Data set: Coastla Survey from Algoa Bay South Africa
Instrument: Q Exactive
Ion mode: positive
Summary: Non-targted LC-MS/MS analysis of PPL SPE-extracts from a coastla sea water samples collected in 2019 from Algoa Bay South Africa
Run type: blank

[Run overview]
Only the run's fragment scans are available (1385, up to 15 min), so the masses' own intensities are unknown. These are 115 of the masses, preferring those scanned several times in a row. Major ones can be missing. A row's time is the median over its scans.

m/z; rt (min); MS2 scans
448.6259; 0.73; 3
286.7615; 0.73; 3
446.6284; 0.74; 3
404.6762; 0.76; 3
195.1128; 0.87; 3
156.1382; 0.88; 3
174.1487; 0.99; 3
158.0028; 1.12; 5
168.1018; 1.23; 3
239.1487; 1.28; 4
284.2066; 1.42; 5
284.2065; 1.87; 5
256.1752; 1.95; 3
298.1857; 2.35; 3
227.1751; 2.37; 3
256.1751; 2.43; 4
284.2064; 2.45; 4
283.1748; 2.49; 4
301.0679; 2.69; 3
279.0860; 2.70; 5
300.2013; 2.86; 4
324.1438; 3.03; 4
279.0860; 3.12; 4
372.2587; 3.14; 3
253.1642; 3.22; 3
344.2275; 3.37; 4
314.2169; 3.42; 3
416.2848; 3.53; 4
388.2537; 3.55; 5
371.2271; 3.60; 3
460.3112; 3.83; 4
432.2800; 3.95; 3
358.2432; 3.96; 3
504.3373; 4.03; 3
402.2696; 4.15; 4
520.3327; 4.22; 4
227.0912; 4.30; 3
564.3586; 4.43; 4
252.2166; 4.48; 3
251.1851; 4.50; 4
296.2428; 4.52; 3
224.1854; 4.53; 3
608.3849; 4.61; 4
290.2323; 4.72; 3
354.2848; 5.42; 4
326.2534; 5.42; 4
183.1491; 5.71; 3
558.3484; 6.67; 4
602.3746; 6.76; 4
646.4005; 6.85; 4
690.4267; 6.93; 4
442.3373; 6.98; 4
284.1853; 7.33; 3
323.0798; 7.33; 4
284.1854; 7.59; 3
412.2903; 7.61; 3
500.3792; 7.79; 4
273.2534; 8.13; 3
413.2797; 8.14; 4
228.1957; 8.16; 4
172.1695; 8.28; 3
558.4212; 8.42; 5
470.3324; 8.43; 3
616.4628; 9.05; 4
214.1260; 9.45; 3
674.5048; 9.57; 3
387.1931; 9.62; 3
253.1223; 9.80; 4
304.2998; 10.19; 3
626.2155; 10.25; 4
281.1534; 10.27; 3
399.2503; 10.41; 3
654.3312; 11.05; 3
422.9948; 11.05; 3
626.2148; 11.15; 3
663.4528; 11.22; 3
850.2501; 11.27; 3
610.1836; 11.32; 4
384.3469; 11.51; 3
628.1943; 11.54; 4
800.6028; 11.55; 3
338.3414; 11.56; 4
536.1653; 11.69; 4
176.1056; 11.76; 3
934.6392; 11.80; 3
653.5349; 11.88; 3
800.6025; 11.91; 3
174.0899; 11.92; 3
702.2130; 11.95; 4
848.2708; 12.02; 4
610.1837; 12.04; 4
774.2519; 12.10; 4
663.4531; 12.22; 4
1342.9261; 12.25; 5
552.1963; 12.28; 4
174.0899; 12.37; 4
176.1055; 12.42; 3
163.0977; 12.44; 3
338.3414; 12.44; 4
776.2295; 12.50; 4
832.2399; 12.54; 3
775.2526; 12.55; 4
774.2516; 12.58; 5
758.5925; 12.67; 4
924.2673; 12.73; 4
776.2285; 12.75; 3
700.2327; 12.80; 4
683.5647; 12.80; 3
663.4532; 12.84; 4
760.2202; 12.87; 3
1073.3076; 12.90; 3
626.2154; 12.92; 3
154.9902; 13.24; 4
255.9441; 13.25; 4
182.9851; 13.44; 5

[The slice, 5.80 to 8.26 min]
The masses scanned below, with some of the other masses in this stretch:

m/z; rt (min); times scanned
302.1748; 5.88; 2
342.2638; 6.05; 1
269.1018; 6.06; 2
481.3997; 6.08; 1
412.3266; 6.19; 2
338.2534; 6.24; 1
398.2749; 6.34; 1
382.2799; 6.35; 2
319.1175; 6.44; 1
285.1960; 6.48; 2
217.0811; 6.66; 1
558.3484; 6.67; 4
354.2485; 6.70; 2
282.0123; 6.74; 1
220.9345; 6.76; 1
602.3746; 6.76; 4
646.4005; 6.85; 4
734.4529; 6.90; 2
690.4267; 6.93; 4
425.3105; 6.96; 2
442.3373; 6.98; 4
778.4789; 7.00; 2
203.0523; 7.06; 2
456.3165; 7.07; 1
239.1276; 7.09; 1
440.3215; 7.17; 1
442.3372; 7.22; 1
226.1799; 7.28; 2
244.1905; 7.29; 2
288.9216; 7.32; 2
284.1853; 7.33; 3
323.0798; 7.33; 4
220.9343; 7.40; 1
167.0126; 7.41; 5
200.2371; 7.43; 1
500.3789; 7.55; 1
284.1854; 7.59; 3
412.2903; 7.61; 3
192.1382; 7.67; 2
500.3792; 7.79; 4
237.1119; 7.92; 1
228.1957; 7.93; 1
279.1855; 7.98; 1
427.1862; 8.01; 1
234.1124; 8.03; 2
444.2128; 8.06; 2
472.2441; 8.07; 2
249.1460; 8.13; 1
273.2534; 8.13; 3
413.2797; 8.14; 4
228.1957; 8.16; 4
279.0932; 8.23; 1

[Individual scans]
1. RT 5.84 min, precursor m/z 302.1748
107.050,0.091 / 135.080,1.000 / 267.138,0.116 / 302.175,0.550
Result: Ion formula C18H24NO3+; adduct and structure open. Estimated probability 1.00. Class: Benzene and substituted derivatives.
Assigned peaks:
  m/z 302.175 C18H24NO3+ precursor
  m/z 267.138 C18H19O2+ (loss of H2O + NH3)
  m/z 135.080 C9H11O+ (loss of C9H13NO2)
  m/z 107.050 C7H7O+ (loss of C11H17NO2)

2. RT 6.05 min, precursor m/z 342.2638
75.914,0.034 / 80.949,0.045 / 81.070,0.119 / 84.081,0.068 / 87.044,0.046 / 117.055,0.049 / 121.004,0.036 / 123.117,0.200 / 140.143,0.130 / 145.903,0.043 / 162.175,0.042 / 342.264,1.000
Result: Ion formula C19H36NO4+; adduct and structure open. Estimated probability 1.00. Class: Fatty Acyls.
Assigned peaks:
  m/z 342.264 C19H36NO4+ precursor
  m/z 140.143 C9H18N+
  m/z 123.117 C9H15+
  m/z 117.055 C5H9O3+
  m/z 87.044 C4H7O2+
  m/z 84.081 C5H10N+
  m/z 81.070 C6H9+

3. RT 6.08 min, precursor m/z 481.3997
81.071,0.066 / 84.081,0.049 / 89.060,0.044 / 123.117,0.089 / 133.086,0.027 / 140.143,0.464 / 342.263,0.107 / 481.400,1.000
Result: Level 3: C28H52N2O4 | [M+H]+ | Bis(2,2,6,6-tetramethyl-4-piperidyl)sebacate or isomer | CC1(C)CC(OC(=O)CCCCCCCCC(=O)OC2CC(C)(C)NC(C)(C)C2)CC(C)(C)N1. (Lipids and lipid-like molecules > Fatty Acyls).
Assigned peaks:
  m/z 481.400 C28H53N2O4+ precursor
  m/z 140.143 C9H18N+
  m/z 123.117 C9H15+
  m/z 84.081 C5H10N+
  m/z 81.071 C6H9+

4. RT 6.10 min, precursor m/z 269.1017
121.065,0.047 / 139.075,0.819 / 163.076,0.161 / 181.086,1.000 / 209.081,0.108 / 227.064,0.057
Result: Ion C13H17O6+, likely [M+H]+ of C13H16O6; structure open. Estimated probability 0.78.
Assigned peaks:
  m/z 209.081 C11H13O4+ (loss of C2H4O2)
  m/z 181.086 C10H13O3+ (loss of C3H4O3)
  m/z 163.076 C10H11O2+ (loss of C3H6O4)
  m/z 139.075 C8H11O2+ (loss of C5H6O4)
  m/z 121.065 C8H9O+ (loss of C5H8O5)

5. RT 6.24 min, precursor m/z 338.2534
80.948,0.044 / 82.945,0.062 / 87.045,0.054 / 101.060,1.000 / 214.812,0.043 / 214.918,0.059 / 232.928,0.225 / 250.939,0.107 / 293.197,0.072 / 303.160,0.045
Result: Ion C16H36NO6+, likely [M+NH4]+ of C16H32O6; structure open. Estimated probability 0.94.
Assigned peaks:
  m/z 293.197 C14H29O6+ (loss of C2H7N)
  m/z 101.060 C5H9O2+
  m/z 87.045 C4H7O2+

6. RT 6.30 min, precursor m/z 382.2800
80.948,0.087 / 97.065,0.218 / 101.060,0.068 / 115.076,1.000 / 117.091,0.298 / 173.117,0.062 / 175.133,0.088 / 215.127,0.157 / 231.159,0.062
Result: Ion C18H40NO7+, likely [M+NH4]+ of C18H36O7; structure open. Estimated probability 0.97. Class: Organooxygen compounds.
Assigned peaks:
  m/z 175.133 C9H19O3+
  m/z 173.117 C9H17O3+
  m/z 117.091 C6H13O2+
  m/z 115.076 C6H11O2+
  m/z 101.060 C5H9O2+
  m/z 97.065 C6H9O+
Chance of each structure for C18H36O7 [M+NH4]+:
  CC(O)COC(C)COC(C)COC(C)COC(C)COCC1CO1 (in silico) 7%
  CC(O)COC(C)COCC(C)OCC(C)OCC1COC(C)(C)O1 4%
  CC(=O)COCC(C)OCC(C)OCC(C)OCC(C)OCC(C)O (in silico) 3%
  not listed 86%

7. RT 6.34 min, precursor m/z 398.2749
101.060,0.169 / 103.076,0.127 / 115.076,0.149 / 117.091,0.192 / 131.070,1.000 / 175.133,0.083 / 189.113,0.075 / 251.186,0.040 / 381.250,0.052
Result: Ion C18H40NO8+, likely [M+NH4]+ of C18H36O8; structure open. Estimated probability 0.94. Class: Organooxygen compounds.
Assigned peaks:
  m/z 381.250 C18H37O8+ (loss of NH3)
  m/z 251.186 C12H27O5+ (loss of C6H13NO3)
  m/z 189.113 C9H17O4+
  m/z 175.133 C9H19O3+
  m/z 131.070 C6H11O3+
  m/z 117.091 C6H13O2+
  m/z 115.076 C6H11O2+
  m/z 103.076 C5H11O2+
  m/z 101.060 C5H9O2+
Chance of each structure for C18H36O8 [M+NH4]+:
  CC(O)COC(C)COC(C)COC(C)COC(C)COC(C)C(=O)O (in silico) 14%
  CC(O)COC(C)COC(C)COC(C)C(=O)OC(C)COC(C)CO 5%
  not listed 81%

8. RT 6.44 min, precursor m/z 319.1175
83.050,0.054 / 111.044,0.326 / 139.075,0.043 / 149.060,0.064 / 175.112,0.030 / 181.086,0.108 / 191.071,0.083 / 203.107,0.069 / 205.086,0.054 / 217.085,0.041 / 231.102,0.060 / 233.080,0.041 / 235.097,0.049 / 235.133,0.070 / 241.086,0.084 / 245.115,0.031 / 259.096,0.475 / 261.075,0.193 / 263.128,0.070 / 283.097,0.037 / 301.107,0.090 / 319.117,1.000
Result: Ion C17H19O6+, likely [M+H]+ of C17H18O6; structure open. Estimated probability 0.81.
Assigned peaks:
  m/z 319.117 C17H19O6+ precursor
  m/z 301.107 C17H17O5+ (loss of H2O)
  m/z 283.097 C17H15O4+ (loss of 2 H2O)
  m/z 263.128 C15H19O4+ (loss of C2O2)
  m/z 261.075 C14H13O5+ (loss of C3H6O)
  m/z 259.096 C15H15O4+ (loss of C2H4O2)
  m/z 241.086 C15H13O3+ (loss of C2H6O3)
  m/z 235.133 C14H19O3+ (loss of C3O3)
  m/z 235.097 C13H15O4+ (loss of C4H4O2)
  m/z 231.102 C14H15O3+ (loss of C3H4O3)
  m/z 205.086 C12H13O3+ (loss of C5H6O3)
  m/z 203.107 C13H15O2+ (loss of C4H4O4)
  m/z 191.071 C11H11O3+ (loss of C6H8O3)
  m/z 181.086 C10H13O3+ (loss of C7H6O3)
  m/z 175.112 C12H15O+ (loss of C5H4O5)
  m/z 149.060 C9H9O2+ (loss of C8H10O4)
  m/z 139.075 C8H11O2+ (loss of C9H8O4)
  m/z 111.044 C6H7O2+
  m/z 83.050 C5H7O+

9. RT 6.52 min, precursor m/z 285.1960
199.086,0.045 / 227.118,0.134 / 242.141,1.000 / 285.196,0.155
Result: Ion C18H25N2O+, likely [M+H]+ of C18H24N2O; structure open. Estimated probability 0.96.
Assigned peaks:
  m/z 285.196 C18H25N2O+ precursor
  m/z 242.141 C15H18N2O+•
  m/z 227.118 C14H15N2O+ (loss of C4H10)
  m/z 199.086 C12H11N2O+ (loss of C6H14)

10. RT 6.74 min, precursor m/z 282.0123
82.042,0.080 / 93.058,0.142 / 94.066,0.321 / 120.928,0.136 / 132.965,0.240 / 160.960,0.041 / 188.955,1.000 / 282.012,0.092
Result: Best ion formula, uncertain: C12H13BrNO2+. Estimated probability 0.74.
Assigned peaks:
  m/z 282.012 C12H13BrNO2+ precursor
  m/z 188.955 C6H6BrO2+ (loss of C6H7N)
  m/z 160.960 C5H6BrO+ (loss of C7H7NO)
  m/z 132.965 C4H6Br+ (loss of C8H7NO2)
  m/z 120.928 C2H2BrO+ (loss of C10H11NO)
  m/z 94.066 C6H8N+ (loss of C6H5BrO2)
  m/z 93.058 C6H7N+•

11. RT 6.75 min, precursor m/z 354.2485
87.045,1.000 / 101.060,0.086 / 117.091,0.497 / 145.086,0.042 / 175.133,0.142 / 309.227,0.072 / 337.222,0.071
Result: Ion C16H36NO7+, likely [M+NH4]+ of C16H32O7; structure open. Estimated probability 0.99.
Assigned peaks:
  m/z 337.222 C16H33O7+ (loss of NH3)
  m/z 309.227 C15H33O6+ (loss of CH3NO)
  m/z 175.133 C9H19O3+ (loss of C7H17NO4)
  m/z 145.086 C7H13O3+
  m/z 117.091 C6H13O2+
  m/z 101.060 C5H9O2+
  m/z 87.045 C4H7O2+
Chance of each structure for C16H32O7 [M+NH4]+:
  CC(O)COC(C)COC(C)COC(C)COC(C)COC=O (in silico) 8%
  O=COCCCOCCCOCCCOCCCOCCCO (in silico) 6%
  not listed 86%

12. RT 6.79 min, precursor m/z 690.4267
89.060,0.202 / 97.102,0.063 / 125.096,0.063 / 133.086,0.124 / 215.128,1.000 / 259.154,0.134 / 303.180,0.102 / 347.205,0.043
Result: Ion C31H64NO15+, likely [M+NH4]+ of C31H60O15; structure open. Estimated probability 0.98.
Assigned peaks:
  m/z 303.180 C15H27O6+
  m/z 259.154 C13H23O5+
  m/z 215.128 C11H19O4+
  m/z 133.086 C6H13O3+
  m/z 125.096 C8H13O+
  m/z 97.102 C7H13+
  m/z 89.060 C4H9O2+
Chance of each structure for C31H60O15 [M+NH4]+:
  O=C(O)CCCCCCCC(=O)OCCOCCOCCOCCOCCOCCOCCOCCOCCOCCOCCO (in silico) 20%
  not listed 80%

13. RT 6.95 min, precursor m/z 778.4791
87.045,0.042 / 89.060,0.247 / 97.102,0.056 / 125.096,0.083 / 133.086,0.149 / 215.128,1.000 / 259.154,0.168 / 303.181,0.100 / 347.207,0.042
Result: Ion C35H72NO17+, likely [M+NH4]+ of C35H68O17; structure open. Estimated probability 0.99.
Assigned peaks:
  m/z 347.207 C17H31O7+
  m/z 303.181 C15H27O6+
  m/z 259.154 C13H23O5+
  m/z 215.128 C11H19O4+
  m/z 133.086 C6H13O3+
  m/z 125.096 C8H13O+
  m/z 97.102 C7H13+
  m/z 89.060 C4H9O2+
  m/z 87.045 C4H7O2+
Chance of each structure for C35H68O17 [M+NH4]+:
  O=C(O)CCCCCCCC(=O)OCCOCCOCCOCCOCCOCCOCCOCCOCCOCCOCCOCCOCCO (in silico) 22%
  not listed 78%

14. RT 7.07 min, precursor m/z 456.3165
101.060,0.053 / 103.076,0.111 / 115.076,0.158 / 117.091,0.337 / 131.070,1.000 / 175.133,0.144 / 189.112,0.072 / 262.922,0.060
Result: Ion C21H46NO9+, likely [M+NH4]+ of C21H42O9; structure open. Estimated probability 0.98. Class: Organooxygen compounds.
Assigned peaks:
  m/z 189.112 C9H17O4+
  m/z 175.133 C9H19O3+
  m/z 131.070 C6H11O3+
  m/z 117.091 C6H13O2+
  m/z 115.076 C6H11O2+
  m/z 103.076 C5H11O2+
  m/z 101.060 C5H9O2+
Chance of each structure for C21H42O9 [M+NH4]+:
  CC(O)COC(C)COC(C)COC(C)COC(C)COC(C)COC(C)C(=O)O (in silico) 19%
  CC(O)COC(C)COC(C)COC(C)COC(C)COC(C)COCCC(=O)O 8%
  not listed 73%

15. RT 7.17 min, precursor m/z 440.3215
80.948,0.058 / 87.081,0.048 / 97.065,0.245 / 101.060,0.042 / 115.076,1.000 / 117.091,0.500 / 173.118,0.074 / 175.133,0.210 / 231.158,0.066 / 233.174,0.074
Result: Ion C21H46NO8+, likely [M+NH4]+ of C21H42O8; structure open. Estimated probability 0.98. Class: Organooxygen compounds.
Assigned peaks:
  m/z 233.174 C12H25O4+
  m/z 175.133 C9H19O3+
  m/z 173.118 C9H17O3+
  m/z 117.091 C6H13O2+
  m/z 115.076 C6H11O2+
  m/z 101.060 C5H9O2+
  m/z 97.065 C6H9O+
  m/z 87.081 C5H11O+
Chance of each structure for C21H42O8 [M+NH4]+:
  CC(O)COC(C)COC(C)COC(C)COC(C)COC(C)COCC1CO1 (in silico) 13%
  not listed 87%

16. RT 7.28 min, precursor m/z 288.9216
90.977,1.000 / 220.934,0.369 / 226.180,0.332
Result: Likely inorganic or metal-containing ion. A better scan would help confirm this. Estimated probability 0.78.

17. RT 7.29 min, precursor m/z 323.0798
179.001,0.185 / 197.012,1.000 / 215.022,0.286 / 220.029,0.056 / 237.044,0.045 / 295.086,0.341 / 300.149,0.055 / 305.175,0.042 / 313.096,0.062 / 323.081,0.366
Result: Likely metal adduct ion. Estimated probability 0.71.

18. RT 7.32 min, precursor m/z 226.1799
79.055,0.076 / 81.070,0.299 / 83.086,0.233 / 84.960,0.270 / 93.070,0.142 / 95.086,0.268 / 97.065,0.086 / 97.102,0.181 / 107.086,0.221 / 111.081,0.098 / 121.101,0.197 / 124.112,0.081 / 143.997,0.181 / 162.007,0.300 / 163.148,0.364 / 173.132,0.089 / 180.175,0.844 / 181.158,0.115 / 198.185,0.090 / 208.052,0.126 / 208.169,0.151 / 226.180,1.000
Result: Ion formula C13H24NO2+; adduct and structure open. Estimated probability 1.00.
Assigned peaks:
  m/z 226.180 C13H24NO2+ precursor
  m/z 208.169 C13H22NO+ (loss of H2O)
  m/z 198.185 C12H24NO+ (loss of CO)
  m/z 181.158 C12H21O+ (loss of CH3NO)
  m/z 180.175 C12H22N+ (loss of CH2O2)
  m/z 173.132 C13H17+ (loss of 2 H2O + NH3)
  m/z 163.148 C12H19+ (loss of CH5NO2)
  m/z 124.112 C8H14N+ (loss of C5H10O2)
  m/z 121.101 C9H13+ (loss of C4H11NO2)
  m/z 111.081 C7H11O+ (loss of C6H13NO)
  m/z 107.086 C8H11+ (loss of C5H13NO2)
  m/z 97.102 C7H13+ (loss of C6H11NO2)
  m/z 97.065 C6H9O+ (loss of C7H15NO)
  m/z 95.086 C7H11+ (loss of C6H13NO2)
  m/z 93.070 C7H9+ (loss of C6H15NO2)
  m/z 83.086 C6H11+ (loss of C7H13NO2)
  m/z 81.070 C6H9+ (loss of C7H15NO2)
  m/z 79.055 C6H7+ (loss of C7H17NO2)
Chance of each structure:
  13-amino-13-oxotridecanoic acid, NC(=O)CCCCCCCCCCCC(=O)O as [M+H-H2O]+ (in silico) 7%
  12-cyanododecanoic acid, N#CCCCCCCCCCCCC(=O)O as [M+H]+ 4%
  not listed 89%

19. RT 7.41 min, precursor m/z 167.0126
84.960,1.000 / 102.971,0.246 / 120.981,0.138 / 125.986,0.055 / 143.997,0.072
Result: Likely inorganic or metal-containing ion. Estimated probability 0.80.

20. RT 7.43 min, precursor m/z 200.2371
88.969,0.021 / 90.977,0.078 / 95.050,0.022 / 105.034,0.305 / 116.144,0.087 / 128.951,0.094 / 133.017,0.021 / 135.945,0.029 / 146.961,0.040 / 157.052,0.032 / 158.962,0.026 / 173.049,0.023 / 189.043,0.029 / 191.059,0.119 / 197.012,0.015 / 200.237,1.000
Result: Best ion formula, uncertain: C13H30N+. The call may need more than this one scan.

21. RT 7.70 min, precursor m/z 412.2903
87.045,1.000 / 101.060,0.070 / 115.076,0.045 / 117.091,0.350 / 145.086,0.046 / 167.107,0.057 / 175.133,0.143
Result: Ion C19H42NO8+, likely [M+NH4]+ of C19H38O8; structure open. Estimated probability 0.96.
Assigned peaks:
  m/z 175.133 C9H19O3+
  m/z 167.107 C10H15O2+
  m/z 145.086 C7H13O3+
  m/z 117.091 C6H13O2+
  m/z 115.076 C6H11O2+
  m/z 101.060 C5H9O2+
  m/z 87.045 C4H7O2+
Chance of each structure for C19H38O8 [M+NH4]+:
  CC(O)COC(C)COC(C)COC(C)COC(C)COC(C)COC=O (in silico) 14%
  CC(COC(C)COC(C)COC(C)COC(C)COC(C)CO)OC=O (in silico) 6%
  not listed 80%

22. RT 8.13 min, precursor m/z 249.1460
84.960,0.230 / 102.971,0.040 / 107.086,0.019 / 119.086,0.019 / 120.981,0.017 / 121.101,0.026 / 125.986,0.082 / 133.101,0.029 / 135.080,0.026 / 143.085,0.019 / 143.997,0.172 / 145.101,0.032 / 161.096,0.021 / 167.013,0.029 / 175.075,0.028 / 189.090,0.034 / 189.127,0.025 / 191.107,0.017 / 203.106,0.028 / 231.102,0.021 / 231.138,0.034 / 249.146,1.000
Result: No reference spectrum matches. No formula scored well. By mass alone: 121.101 C9H13+, 107.086 C8H11+.

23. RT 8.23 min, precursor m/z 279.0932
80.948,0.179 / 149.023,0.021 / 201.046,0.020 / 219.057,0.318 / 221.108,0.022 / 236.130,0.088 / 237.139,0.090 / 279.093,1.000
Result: Ion formula C18H16OP+; adduct and structure open.

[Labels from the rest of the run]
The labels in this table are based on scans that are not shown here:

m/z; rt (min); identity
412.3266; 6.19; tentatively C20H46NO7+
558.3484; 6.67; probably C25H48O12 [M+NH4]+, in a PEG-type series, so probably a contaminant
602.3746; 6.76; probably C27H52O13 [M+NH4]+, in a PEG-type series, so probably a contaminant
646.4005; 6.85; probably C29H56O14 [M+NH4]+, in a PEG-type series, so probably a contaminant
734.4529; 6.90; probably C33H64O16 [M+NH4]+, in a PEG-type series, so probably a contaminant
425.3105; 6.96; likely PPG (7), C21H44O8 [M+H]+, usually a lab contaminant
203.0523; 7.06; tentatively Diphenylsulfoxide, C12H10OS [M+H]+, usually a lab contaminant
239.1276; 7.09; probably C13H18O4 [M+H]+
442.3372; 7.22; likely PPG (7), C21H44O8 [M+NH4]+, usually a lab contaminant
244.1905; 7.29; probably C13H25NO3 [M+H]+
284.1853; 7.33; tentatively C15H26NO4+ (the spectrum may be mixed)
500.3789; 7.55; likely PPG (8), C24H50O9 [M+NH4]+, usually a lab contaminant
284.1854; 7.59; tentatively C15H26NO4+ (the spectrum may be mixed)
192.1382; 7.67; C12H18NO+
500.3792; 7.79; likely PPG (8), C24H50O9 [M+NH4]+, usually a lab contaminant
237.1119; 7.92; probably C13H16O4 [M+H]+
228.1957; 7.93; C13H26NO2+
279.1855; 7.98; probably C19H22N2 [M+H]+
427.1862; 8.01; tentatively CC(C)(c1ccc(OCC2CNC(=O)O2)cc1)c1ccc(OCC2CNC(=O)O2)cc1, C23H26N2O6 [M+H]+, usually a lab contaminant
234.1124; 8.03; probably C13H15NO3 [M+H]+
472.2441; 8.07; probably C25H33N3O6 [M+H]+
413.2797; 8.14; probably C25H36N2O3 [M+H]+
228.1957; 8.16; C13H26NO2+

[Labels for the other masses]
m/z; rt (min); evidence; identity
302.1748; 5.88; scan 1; C18H24NO3+
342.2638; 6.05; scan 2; C19H36NO4+
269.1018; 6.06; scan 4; probably C13H16O6 [M+H]+
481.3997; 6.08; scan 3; tentatively Bis(2,2,6,6-tetramethyl-4-piperidyl)sebacate or an isomer, C28H52N2O4 [M+H]+, usually a lab contaminant
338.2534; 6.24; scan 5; probably C16H32O6 [M+NH4]+
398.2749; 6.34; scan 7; probably C18H36O8 [M+NH4]+
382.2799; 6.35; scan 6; probably C18H36O7 [M+NH4]+
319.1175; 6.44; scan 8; probably C17H18O6 [M+H]+
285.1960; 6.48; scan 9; probably C18H24N2O [M+H]+
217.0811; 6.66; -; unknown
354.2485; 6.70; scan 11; probably C16H32O7 [M+NH4]+
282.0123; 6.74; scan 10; tentatively C12H13BrNO2+
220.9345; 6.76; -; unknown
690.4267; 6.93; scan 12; probably C31H60O15 [M+NH4]+, in a PEG-type series, so probably a contaminant
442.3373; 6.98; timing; probably [M+NH4]+ of the molecule that gives 425.3105 (likely PPG (7)), usually a lab contaminant
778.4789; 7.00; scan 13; probably C35H68O17 [M+NH4]+, in a PEG-type series, so probably a contaminant
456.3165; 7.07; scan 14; probably C21H42O9 [M+NH4]+
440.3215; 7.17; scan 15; probably C21H42O8 [M+NH4]+
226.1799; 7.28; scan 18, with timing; probably [M+H-H2O]+ of the molecule that gives 244.1905 (C13H25NO3)
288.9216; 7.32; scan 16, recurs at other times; probably an inorganic or metal-containing ion (perhaps background, or a peak's tail)
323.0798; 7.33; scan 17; probably a metal adduct ion
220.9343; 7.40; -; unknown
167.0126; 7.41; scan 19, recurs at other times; probably an inorganic or metal-containing ion (perhaps background, or a peak's tail)
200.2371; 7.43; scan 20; tentatively C13H30N+
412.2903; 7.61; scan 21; probably C19H38O8 [M+NH4]+
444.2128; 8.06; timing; probably [M+NH4]+ of the molecule that gives 427.1862 (C23H26N2O6), usually a lab contaminant
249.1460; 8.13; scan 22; unknown
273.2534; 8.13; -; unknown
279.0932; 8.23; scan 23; probably C18H16OP+

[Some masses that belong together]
- At 6.96 min, 2 masses probably come from one molecule, likely PPG (7) (C21H44O8), usually a lab contaminant: 425.3105 [M+H]+ and 442.3373 [M+NH4]+.
- At 7.29 min, 2 masses probably come from one molecule, C13H25NO3: 244.1905 [M+H]+ and 226.1799 [M+H-H2O]+.
- At 8.01 min, 2 masses probably come from one molecule, tentatively CC(C)(c1ccc(OCC2CNC(=O)O2)cc1)c1ccc(OCC2CNC(=O)O2)cc1 (C23H26N2O6), usually a lab contaminant: 427.1862 [M+H]+ and 444.2128 [M+NH4]+.